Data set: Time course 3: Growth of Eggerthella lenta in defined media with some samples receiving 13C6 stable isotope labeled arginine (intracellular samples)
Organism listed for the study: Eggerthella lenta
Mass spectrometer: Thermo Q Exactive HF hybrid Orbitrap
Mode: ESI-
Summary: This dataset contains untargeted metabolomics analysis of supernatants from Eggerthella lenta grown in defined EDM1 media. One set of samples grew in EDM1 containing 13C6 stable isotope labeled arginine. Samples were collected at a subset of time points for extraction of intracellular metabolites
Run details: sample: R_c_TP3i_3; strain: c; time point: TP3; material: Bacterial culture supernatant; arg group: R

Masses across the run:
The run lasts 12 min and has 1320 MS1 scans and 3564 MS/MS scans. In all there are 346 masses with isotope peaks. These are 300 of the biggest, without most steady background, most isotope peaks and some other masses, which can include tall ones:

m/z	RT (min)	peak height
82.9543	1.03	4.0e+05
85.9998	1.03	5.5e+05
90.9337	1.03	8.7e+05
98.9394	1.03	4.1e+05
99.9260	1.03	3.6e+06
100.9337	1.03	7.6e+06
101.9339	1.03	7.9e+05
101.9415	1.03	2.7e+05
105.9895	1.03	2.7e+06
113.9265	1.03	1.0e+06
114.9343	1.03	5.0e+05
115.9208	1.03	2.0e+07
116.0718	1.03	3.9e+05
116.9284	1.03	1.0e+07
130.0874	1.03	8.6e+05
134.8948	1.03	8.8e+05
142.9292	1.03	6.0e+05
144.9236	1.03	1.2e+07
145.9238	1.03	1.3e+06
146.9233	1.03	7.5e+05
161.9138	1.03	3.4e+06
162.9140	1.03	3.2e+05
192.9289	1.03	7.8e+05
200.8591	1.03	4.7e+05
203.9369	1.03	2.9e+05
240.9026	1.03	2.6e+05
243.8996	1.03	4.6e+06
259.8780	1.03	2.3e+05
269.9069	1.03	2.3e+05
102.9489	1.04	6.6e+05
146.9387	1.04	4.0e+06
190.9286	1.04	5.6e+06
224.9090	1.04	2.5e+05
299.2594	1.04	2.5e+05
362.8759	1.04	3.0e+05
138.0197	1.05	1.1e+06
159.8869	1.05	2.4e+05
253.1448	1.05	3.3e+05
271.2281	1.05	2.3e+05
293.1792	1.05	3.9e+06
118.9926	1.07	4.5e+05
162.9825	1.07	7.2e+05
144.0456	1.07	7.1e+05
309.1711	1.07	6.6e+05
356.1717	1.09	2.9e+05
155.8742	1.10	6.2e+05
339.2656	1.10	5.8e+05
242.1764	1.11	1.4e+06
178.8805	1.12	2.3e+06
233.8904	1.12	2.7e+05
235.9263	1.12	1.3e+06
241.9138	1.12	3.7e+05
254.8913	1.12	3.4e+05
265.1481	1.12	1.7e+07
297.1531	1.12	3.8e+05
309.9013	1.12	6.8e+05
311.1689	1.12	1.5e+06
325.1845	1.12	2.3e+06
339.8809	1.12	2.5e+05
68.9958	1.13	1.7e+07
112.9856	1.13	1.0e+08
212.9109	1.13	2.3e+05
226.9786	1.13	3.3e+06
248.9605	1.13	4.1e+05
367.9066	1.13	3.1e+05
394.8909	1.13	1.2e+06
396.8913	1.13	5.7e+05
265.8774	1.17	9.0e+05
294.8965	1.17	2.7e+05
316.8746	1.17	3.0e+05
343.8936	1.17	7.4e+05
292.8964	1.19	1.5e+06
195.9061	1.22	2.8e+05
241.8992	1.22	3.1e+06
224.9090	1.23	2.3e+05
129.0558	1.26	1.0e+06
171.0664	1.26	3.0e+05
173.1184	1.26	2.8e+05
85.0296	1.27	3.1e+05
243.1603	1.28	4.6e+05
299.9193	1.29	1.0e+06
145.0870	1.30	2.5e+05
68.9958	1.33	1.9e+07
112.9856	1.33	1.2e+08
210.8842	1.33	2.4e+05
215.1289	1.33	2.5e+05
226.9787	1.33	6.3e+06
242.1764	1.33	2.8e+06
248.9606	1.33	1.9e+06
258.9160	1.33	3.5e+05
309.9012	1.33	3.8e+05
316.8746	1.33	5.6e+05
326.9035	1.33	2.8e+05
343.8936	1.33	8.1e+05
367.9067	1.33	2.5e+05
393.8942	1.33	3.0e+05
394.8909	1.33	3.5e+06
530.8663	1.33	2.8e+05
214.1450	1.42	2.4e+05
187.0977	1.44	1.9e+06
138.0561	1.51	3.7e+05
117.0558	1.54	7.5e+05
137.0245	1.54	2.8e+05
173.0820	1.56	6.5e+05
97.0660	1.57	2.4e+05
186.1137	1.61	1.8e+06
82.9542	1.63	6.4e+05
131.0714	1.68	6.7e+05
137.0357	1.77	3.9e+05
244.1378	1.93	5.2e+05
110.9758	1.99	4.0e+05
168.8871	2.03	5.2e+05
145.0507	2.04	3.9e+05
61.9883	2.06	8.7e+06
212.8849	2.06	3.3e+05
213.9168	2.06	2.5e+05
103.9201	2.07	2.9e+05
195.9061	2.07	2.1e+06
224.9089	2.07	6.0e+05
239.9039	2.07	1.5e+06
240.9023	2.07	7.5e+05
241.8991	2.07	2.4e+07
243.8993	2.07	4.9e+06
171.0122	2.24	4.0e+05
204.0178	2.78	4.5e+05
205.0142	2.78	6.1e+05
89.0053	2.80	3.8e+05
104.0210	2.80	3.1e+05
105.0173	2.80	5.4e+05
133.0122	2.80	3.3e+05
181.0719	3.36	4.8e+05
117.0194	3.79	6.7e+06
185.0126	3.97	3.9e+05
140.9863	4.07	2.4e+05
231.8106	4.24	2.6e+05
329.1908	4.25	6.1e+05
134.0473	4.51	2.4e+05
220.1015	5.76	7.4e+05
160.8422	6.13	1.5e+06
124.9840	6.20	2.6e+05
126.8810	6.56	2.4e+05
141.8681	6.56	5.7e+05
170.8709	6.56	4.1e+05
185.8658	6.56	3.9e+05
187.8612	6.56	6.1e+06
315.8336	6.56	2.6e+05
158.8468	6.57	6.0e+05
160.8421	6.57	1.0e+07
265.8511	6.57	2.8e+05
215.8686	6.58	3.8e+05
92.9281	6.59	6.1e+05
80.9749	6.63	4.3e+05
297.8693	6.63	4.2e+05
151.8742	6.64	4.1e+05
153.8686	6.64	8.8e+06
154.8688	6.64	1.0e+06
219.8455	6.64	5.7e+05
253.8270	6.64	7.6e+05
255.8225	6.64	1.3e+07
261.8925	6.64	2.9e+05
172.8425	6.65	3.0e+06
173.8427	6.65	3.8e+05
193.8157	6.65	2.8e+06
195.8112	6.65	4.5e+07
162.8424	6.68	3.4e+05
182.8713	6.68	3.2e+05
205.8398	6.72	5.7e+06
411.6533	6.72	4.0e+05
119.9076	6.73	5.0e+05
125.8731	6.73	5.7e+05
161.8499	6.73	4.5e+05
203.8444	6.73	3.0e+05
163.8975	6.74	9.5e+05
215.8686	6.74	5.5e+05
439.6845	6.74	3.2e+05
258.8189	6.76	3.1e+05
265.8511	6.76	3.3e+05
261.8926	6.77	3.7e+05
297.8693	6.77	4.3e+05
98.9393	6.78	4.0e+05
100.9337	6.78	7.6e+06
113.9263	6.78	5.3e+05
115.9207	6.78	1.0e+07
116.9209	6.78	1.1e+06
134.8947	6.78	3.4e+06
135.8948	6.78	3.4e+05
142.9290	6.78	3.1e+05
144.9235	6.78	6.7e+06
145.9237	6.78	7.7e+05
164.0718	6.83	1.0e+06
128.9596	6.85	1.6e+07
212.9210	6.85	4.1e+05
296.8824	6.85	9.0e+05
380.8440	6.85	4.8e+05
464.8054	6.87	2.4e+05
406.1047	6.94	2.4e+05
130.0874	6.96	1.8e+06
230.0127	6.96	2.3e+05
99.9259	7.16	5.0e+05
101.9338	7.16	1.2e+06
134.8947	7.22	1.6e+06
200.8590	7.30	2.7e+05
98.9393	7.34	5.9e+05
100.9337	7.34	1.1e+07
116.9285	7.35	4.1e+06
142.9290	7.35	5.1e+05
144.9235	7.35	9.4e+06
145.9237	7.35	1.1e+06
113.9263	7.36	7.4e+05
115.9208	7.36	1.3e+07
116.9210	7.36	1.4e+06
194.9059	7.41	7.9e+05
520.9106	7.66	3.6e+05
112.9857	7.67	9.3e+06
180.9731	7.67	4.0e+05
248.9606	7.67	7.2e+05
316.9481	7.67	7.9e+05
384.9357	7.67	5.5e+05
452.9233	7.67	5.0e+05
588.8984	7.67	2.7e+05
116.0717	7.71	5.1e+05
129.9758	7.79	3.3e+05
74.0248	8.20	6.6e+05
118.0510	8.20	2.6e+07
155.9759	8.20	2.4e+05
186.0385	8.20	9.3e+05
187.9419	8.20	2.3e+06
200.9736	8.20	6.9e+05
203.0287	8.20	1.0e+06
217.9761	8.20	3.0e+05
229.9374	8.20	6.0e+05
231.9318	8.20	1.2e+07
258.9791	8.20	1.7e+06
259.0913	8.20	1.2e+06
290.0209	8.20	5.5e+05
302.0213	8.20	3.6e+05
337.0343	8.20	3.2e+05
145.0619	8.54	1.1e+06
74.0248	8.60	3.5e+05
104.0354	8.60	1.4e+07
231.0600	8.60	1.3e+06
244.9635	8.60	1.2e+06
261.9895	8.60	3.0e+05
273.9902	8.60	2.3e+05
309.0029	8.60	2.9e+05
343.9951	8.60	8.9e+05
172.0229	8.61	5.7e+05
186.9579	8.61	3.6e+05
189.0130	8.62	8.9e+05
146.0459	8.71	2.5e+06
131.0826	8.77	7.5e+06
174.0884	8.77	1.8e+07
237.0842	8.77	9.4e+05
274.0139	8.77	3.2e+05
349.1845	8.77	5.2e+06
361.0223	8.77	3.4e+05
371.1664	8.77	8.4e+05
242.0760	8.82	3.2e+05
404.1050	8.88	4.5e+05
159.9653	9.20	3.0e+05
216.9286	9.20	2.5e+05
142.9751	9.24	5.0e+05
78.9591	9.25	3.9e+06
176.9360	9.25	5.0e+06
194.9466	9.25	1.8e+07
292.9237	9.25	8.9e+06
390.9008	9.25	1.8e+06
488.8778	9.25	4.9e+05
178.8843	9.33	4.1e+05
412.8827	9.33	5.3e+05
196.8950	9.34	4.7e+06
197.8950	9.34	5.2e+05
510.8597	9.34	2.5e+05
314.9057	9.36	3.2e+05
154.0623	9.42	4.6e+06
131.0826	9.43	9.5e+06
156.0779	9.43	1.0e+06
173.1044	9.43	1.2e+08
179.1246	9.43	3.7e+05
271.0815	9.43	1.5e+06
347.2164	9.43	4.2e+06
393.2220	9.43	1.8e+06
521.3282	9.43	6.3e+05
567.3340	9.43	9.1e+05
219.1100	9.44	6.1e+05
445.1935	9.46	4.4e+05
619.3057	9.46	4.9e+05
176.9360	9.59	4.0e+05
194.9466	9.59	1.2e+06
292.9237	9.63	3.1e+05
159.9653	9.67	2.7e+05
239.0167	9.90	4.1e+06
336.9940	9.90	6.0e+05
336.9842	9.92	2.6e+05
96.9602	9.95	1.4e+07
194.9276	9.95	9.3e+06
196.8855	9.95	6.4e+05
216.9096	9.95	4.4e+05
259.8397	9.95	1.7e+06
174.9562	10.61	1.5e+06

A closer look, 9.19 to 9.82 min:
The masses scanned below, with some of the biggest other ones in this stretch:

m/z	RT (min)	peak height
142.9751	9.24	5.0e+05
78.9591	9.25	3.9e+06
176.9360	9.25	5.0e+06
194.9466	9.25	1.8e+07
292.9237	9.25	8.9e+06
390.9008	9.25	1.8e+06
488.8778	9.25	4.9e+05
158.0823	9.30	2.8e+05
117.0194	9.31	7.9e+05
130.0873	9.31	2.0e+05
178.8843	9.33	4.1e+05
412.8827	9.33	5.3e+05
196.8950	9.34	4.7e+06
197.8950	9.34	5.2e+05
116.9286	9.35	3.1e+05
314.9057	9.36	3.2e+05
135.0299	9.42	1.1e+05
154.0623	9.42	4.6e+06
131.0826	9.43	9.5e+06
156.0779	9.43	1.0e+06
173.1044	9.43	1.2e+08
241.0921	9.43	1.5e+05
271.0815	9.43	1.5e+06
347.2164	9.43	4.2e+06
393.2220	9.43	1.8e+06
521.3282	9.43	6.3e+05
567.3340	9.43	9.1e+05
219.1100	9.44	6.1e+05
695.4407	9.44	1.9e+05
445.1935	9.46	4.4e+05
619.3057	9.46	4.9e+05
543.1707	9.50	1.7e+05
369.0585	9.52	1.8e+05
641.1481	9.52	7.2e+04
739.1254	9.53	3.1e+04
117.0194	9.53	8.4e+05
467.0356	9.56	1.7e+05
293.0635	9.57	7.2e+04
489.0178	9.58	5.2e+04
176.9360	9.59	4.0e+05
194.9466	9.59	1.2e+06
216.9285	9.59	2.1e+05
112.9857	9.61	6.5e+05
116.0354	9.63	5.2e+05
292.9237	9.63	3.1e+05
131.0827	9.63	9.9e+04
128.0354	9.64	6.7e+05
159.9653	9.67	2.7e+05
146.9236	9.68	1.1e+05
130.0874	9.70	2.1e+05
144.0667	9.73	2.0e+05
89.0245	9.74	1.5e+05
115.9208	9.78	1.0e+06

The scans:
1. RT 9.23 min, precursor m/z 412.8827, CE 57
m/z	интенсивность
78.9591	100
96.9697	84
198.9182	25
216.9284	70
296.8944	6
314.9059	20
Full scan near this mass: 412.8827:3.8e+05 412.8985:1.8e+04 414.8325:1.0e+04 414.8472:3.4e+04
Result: Reads as inorganic or metal-containing ion.

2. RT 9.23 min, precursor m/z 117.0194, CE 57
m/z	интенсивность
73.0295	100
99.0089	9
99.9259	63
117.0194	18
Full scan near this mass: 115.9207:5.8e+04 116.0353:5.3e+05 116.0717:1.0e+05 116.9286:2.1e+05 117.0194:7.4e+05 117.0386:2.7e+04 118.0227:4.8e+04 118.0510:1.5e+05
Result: Likely Succinic acid, O=C(O)CCC(=O)O (C4H6O4, [M-H]-).
Peaks: 117.0194 C4H5O4- precursor | 99.0089 C4H3O3- | 73.0295 C3H5O2-
Candidates for C4H6O4 [M-H]-, with the chance of each: Succinic acid, O=C(O)CCC(=O)O: 75% | something else: 25%

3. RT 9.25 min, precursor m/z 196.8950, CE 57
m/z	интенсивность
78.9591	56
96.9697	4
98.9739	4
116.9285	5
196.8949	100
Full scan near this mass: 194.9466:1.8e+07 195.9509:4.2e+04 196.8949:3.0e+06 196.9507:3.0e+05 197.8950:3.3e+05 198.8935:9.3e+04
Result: Reads as inorganic or metal-containing ion.

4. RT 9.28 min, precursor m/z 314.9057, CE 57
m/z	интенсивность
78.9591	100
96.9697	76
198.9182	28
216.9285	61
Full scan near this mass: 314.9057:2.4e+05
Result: Reads as inorganic or metal-containing ion.

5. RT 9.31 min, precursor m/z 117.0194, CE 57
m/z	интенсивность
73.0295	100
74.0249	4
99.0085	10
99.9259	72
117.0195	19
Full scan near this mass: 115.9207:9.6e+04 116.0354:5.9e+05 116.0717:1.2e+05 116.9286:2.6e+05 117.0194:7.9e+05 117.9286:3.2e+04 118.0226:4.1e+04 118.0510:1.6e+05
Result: Likely Succinic acid, O=C(O)CCC(=O)O (C4H6O4, [M-H]-).
Peaks: 117.0195 C4H5O4- precursor | 99.0085 C4H3O3- | 73.0295 C3H5O2-
Candidates for C4H6O4 [M-H]-, with the chance of each: Succinic acid, O=C(O)CCC(=O)O: 75% | something else: 25%

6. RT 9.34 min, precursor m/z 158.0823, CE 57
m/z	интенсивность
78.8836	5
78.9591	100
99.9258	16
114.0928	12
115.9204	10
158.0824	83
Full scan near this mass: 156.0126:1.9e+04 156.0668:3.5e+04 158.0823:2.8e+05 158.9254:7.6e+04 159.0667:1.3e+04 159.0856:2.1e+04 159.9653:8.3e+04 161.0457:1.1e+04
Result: Tentative composition C7H12NO3-. Some main peaks are unassigned, so the spectrum may be mixed.

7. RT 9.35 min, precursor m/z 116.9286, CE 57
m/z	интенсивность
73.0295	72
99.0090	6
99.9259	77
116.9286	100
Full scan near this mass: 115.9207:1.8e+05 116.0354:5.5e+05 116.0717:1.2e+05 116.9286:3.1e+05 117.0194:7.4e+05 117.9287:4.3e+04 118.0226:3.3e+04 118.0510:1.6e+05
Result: No confident match or formula. The spectrum may be mixed.

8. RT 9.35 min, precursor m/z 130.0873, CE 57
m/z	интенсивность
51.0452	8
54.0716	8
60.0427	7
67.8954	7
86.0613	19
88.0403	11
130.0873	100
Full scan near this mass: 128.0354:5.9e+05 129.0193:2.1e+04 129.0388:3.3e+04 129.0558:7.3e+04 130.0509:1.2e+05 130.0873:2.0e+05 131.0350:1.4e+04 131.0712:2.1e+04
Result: Tentative composition C6H12NO2-.
Peaks: 130.0873 C6H12NO2- precursor | 88.0403 C3H6NO2- | 86.0613 C4H8NO-

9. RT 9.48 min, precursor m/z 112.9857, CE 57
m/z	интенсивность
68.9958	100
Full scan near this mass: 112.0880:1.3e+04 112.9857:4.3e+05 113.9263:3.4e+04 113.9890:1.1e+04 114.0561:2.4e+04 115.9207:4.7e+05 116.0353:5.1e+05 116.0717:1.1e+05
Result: [M-H]- of C2HF3O2; best candidate, uncertain: Trifluoroacetic acid, O=C(O)C(F)(F)F. Likely class: Carboxylic acids and derivatives. This scan alone may not settle the call.
Peaks: 68.9958 CF3-
Candidates for C2HF3O2 [M-H]-, with the chance of each: Trifluoroacetic acid, O=C(O)C(F)(F)F: 64% | 2,2-difluoro-2-hydroxyacetyl fluoride, O=C(F)C(O)(F)F: 4% | something else: 32%

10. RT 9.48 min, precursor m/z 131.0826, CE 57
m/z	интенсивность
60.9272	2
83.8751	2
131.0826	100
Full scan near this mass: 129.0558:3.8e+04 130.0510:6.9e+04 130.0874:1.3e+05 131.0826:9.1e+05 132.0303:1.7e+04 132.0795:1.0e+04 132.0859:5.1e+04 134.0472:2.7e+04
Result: Ion formula C5H11N2O2-; adduct and structure open. This scan alone may not settle the call.

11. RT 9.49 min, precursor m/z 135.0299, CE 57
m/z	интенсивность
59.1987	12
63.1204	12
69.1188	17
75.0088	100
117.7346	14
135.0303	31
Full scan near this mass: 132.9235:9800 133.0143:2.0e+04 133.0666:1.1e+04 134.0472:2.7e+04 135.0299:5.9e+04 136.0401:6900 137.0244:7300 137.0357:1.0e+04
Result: Ion formula C4H7O5-; adduct and structure open. This scan alone may not settle the call.
Peaks: 135.0303 C4H7O5- precursor | 75.0088 C2H3O3-

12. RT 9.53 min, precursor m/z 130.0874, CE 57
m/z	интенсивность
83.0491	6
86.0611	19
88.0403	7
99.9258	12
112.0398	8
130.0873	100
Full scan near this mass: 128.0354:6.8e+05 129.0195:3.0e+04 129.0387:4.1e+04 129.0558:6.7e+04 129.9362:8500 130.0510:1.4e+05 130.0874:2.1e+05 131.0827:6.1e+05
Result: Ion C6H12NO2-, likely [M-H]- of C6H13NO2; structure open.

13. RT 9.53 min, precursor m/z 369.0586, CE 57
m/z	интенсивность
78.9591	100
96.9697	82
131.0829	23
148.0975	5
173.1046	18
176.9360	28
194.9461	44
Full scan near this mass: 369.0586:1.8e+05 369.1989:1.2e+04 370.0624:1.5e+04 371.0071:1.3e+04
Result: Reads as inorganic or metal-containing ion.

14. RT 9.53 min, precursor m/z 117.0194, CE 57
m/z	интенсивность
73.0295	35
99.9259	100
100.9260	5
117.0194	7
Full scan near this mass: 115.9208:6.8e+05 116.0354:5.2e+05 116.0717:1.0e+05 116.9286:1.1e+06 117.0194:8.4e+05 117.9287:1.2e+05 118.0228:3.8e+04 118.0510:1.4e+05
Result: Likely Succinic acid, O=C(O)CCC(=O)O (C4H6O4, [M-H]-). The spectrum may be mixed.

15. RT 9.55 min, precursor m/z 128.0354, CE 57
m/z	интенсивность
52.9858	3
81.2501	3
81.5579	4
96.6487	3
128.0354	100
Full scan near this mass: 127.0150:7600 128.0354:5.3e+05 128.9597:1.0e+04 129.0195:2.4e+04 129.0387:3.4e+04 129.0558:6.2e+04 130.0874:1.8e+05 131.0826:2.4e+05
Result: Ion formula C5H6NO3-; adduct and structure open. This scan alone may not settle the call.

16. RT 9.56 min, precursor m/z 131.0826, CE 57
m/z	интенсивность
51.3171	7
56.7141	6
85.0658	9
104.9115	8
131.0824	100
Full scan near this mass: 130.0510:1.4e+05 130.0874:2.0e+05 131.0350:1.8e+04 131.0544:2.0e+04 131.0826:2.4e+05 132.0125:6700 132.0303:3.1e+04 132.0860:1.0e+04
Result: Ion formula C5H11N2O2-; adduct and structure open. This scan alone may not settle the call.

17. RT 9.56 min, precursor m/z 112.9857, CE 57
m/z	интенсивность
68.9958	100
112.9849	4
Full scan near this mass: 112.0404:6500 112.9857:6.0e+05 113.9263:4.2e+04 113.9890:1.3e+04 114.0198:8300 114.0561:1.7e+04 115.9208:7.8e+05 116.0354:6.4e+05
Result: [M-H]- of C2HF3O2; best candidate, uncertain: Trifluoroacetic acid, O=C(O)C(F)(F)F. This scan alone may not settle the call.
Peaks: 112.9849 C2F3O2- precursor | 68.9958 CF3-
Candidates for C2HF3O2 [M-H]-, with the chance of each: Trifluoroacetic acid, O=C(O)C(F)(F)F: 62% | 2,2-difluoro-2-hydroxyacetyl fluoride, O=C(F)C(O)(F)F: 5% | 3,3,4-trifluorodioxetane, FC1OOC1(F)F: 3% | something else: 30%

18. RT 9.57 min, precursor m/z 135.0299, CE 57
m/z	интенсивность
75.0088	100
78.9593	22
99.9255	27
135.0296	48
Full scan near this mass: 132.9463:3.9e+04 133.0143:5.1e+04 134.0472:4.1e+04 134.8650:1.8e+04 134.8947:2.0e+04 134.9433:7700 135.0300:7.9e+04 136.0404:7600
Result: Ion formula C4H7O5-; adduct and structure open. This scan alone may not settle the call.
Peaks: 135.0296 C4H7O5- precursor | 75.0088 C2H3O3-

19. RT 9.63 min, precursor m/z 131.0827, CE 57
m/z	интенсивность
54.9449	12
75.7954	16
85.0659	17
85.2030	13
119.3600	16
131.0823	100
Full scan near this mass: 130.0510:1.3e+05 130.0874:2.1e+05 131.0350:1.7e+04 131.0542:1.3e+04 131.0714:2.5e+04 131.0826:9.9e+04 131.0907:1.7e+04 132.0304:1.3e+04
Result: Ion formula C5H11N2O2-; adduct and structure open. This scan alone may not settle the call.

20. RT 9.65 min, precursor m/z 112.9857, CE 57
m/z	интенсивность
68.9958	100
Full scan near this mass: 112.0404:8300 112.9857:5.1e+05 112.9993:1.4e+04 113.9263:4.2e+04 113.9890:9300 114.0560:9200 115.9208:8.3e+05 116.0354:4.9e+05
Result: Likely Trifluoroacetic acid, O=C(O)C(F)(F)F (C2HF3O2, [M-H]-). Likely class: Carboxylic acids and derivatives. This scan alone may not settle the call.
Peaks: 68.9958 CF3-
Candidates for C2HF3O2 [M-H]-, with the chance of each: Trifluoroacetic acid, O=C(O)C(F)(F)F: 71% | something else: 29%

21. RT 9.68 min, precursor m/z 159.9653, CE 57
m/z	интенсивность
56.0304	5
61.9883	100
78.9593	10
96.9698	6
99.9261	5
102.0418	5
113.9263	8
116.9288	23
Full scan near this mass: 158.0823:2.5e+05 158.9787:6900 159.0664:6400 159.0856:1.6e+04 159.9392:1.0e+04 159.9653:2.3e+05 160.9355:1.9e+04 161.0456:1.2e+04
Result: Probably not a sample metabolite as such: salt cluster ion, H3NO7P-.

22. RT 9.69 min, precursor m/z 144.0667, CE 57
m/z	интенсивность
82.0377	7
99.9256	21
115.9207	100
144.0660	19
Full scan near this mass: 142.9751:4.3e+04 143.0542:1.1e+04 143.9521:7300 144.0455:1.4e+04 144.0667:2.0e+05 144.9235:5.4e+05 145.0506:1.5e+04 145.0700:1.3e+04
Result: Tentative composition C6H10NO3-. Some main peaks are unassigned, so the spectrum may be mixed.

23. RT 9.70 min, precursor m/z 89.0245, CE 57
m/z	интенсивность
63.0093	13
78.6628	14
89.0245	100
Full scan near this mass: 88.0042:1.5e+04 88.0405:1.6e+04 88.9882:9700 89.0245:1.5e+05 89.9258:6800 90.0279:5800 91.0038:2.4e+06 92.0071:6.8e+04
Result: Tentative composition C3H5O3-. This scan alone may not settle the call.

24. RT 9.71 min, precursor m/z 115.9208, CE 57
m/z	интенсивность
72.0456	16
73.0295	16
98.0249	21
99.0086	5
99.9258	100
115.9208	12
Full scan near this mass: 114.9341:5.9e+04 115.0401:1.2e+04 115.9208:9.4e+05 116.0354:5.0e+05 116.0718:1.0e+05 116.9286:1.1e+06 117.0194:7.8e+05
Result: Unassigned.

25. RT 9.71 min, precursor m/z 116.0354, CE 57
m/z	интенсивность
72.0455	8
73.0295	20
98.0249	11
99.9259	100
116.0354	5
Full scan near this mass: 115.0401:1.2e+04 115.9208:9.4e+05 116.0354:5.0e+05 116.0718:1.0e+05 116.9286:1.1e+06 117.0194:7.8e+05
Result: Ion formula C4H6NO3-; adduct and structure open. Some main peaks are unassigned, so the spectrum may be mixed. The spectrum may be mixed.

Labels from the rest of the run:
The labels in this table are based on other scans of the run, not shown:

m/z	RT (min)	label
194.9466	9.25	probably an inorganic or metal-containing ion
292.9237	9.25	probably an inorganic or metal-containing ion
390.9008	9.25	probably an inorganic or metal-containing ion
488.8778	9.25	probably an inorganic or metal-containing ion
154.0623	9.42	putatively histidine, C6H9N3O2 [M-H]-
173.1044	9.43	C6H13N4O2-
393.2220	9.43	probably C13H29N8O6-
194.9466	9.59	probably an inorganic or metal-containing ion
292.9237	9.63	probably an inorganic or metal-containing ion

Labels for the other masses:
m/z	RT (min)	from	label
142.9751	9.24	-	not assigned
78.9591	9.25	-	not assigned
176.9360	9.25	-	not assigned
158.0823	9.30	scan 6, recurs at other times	tentatively C7H12NO3- (the spectrum may be mixed) (perhaps background, or a peak's tail)
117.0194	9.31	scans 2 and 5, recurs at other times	likely Succinic acid, C4H6O4 [M-H]- (perhaps background, or a peak's tail)
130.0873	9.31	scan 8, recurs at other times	tentatively C6H12NO2- (perhaps background, or a peak's tail)
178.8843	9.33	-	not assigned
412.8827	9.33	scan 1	probably an inorganic or metal-containing ion
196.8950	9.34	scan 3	probably an inorganic or metal-containing ion
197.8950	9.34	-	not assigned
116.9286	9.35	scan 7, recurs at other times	not assigned (perhaps background, or a peak's tail)
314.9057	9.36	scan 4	probably an inorganic or metal-containing ion
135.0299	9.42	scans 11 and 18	probably C4H7O5-
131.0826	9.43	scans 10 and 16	probably C5H11N2O2-
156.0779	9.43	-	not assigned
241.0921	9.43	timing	probably [M-H+HCOONa]- of the molecule that gives 173.1044 (C6H14N4O2)
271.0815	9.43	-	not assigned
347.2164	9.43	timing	probably [2M-H]- of the molecule that gives 173.1044 (C6H14N4O2)
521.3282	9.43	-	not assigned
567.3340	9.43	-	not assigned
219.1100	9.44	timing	probably [M+HCOO]- of the molecule that gives 173.1044 (C6H14N4O2)
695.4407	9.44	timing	probably [2M-H]- of the molecule that gives 393.2220 (C12H28N8O4)
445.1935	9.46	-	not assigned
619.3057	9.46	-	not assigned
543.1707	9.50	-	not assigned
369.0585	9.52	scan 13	probably an inorganic or metal-containing ion
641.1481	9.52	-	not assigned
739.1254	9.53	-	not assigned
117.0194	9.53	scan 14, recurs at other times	likely Succinic acid, C4H6O4 [M-H]- (the spectrum may be mixed) (perhaps background, or a peak's tail)
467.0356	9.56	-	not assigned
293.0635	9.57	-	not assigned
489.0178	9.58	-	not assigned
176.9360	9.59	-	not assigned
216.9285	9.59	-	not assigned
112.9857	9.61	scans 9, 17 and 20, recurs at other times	likely Trifluoroacetic acid, C2HF3O2 [M-H]-, usually a lab contaminant (perhaps background, or a peak's tail)
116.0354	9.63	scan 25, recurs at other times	probably C4H6NO3- (the spectrum may be mixed) (perhaps background, or a peak's tail)
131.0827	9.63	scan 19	probably C5H11N2O2-
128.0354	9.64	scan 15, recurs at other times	probably C5H6NO3- (perhaps background, or a peak's tail)
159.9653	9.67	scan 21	probably a salt cluster ion
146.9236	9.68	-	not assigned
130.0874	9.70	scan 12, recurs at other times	probably C6H13NO2 [M-H]- (perhaps background, or a peak's tail)
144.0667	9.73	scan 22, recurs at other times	tentatively C6H10NO3- (the spectrum may be mixed) (perhaps background, or a peak's tail)
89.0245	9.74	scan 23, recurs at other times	tentatively C3H5O3- (perhaps background, or a peak's tail)
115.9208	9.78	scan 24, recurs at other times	not assigned (perhaps background, or a peak's tail)

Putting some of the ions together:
- At 9.43 min, 4 masses probably come from one molecule, C6H14N4O2: 173.1044 [M-H]-, 219.1100 [M+HCOO]-, 241.0921 [M-H+HCOONa]- and 347.2164 [2M-H]-.
- At 9.43 min, 2 masses probably come from one molecule, C12H28N8O4: 393.2220 [M+HCOO]- and 695.4407 [2M-H]-.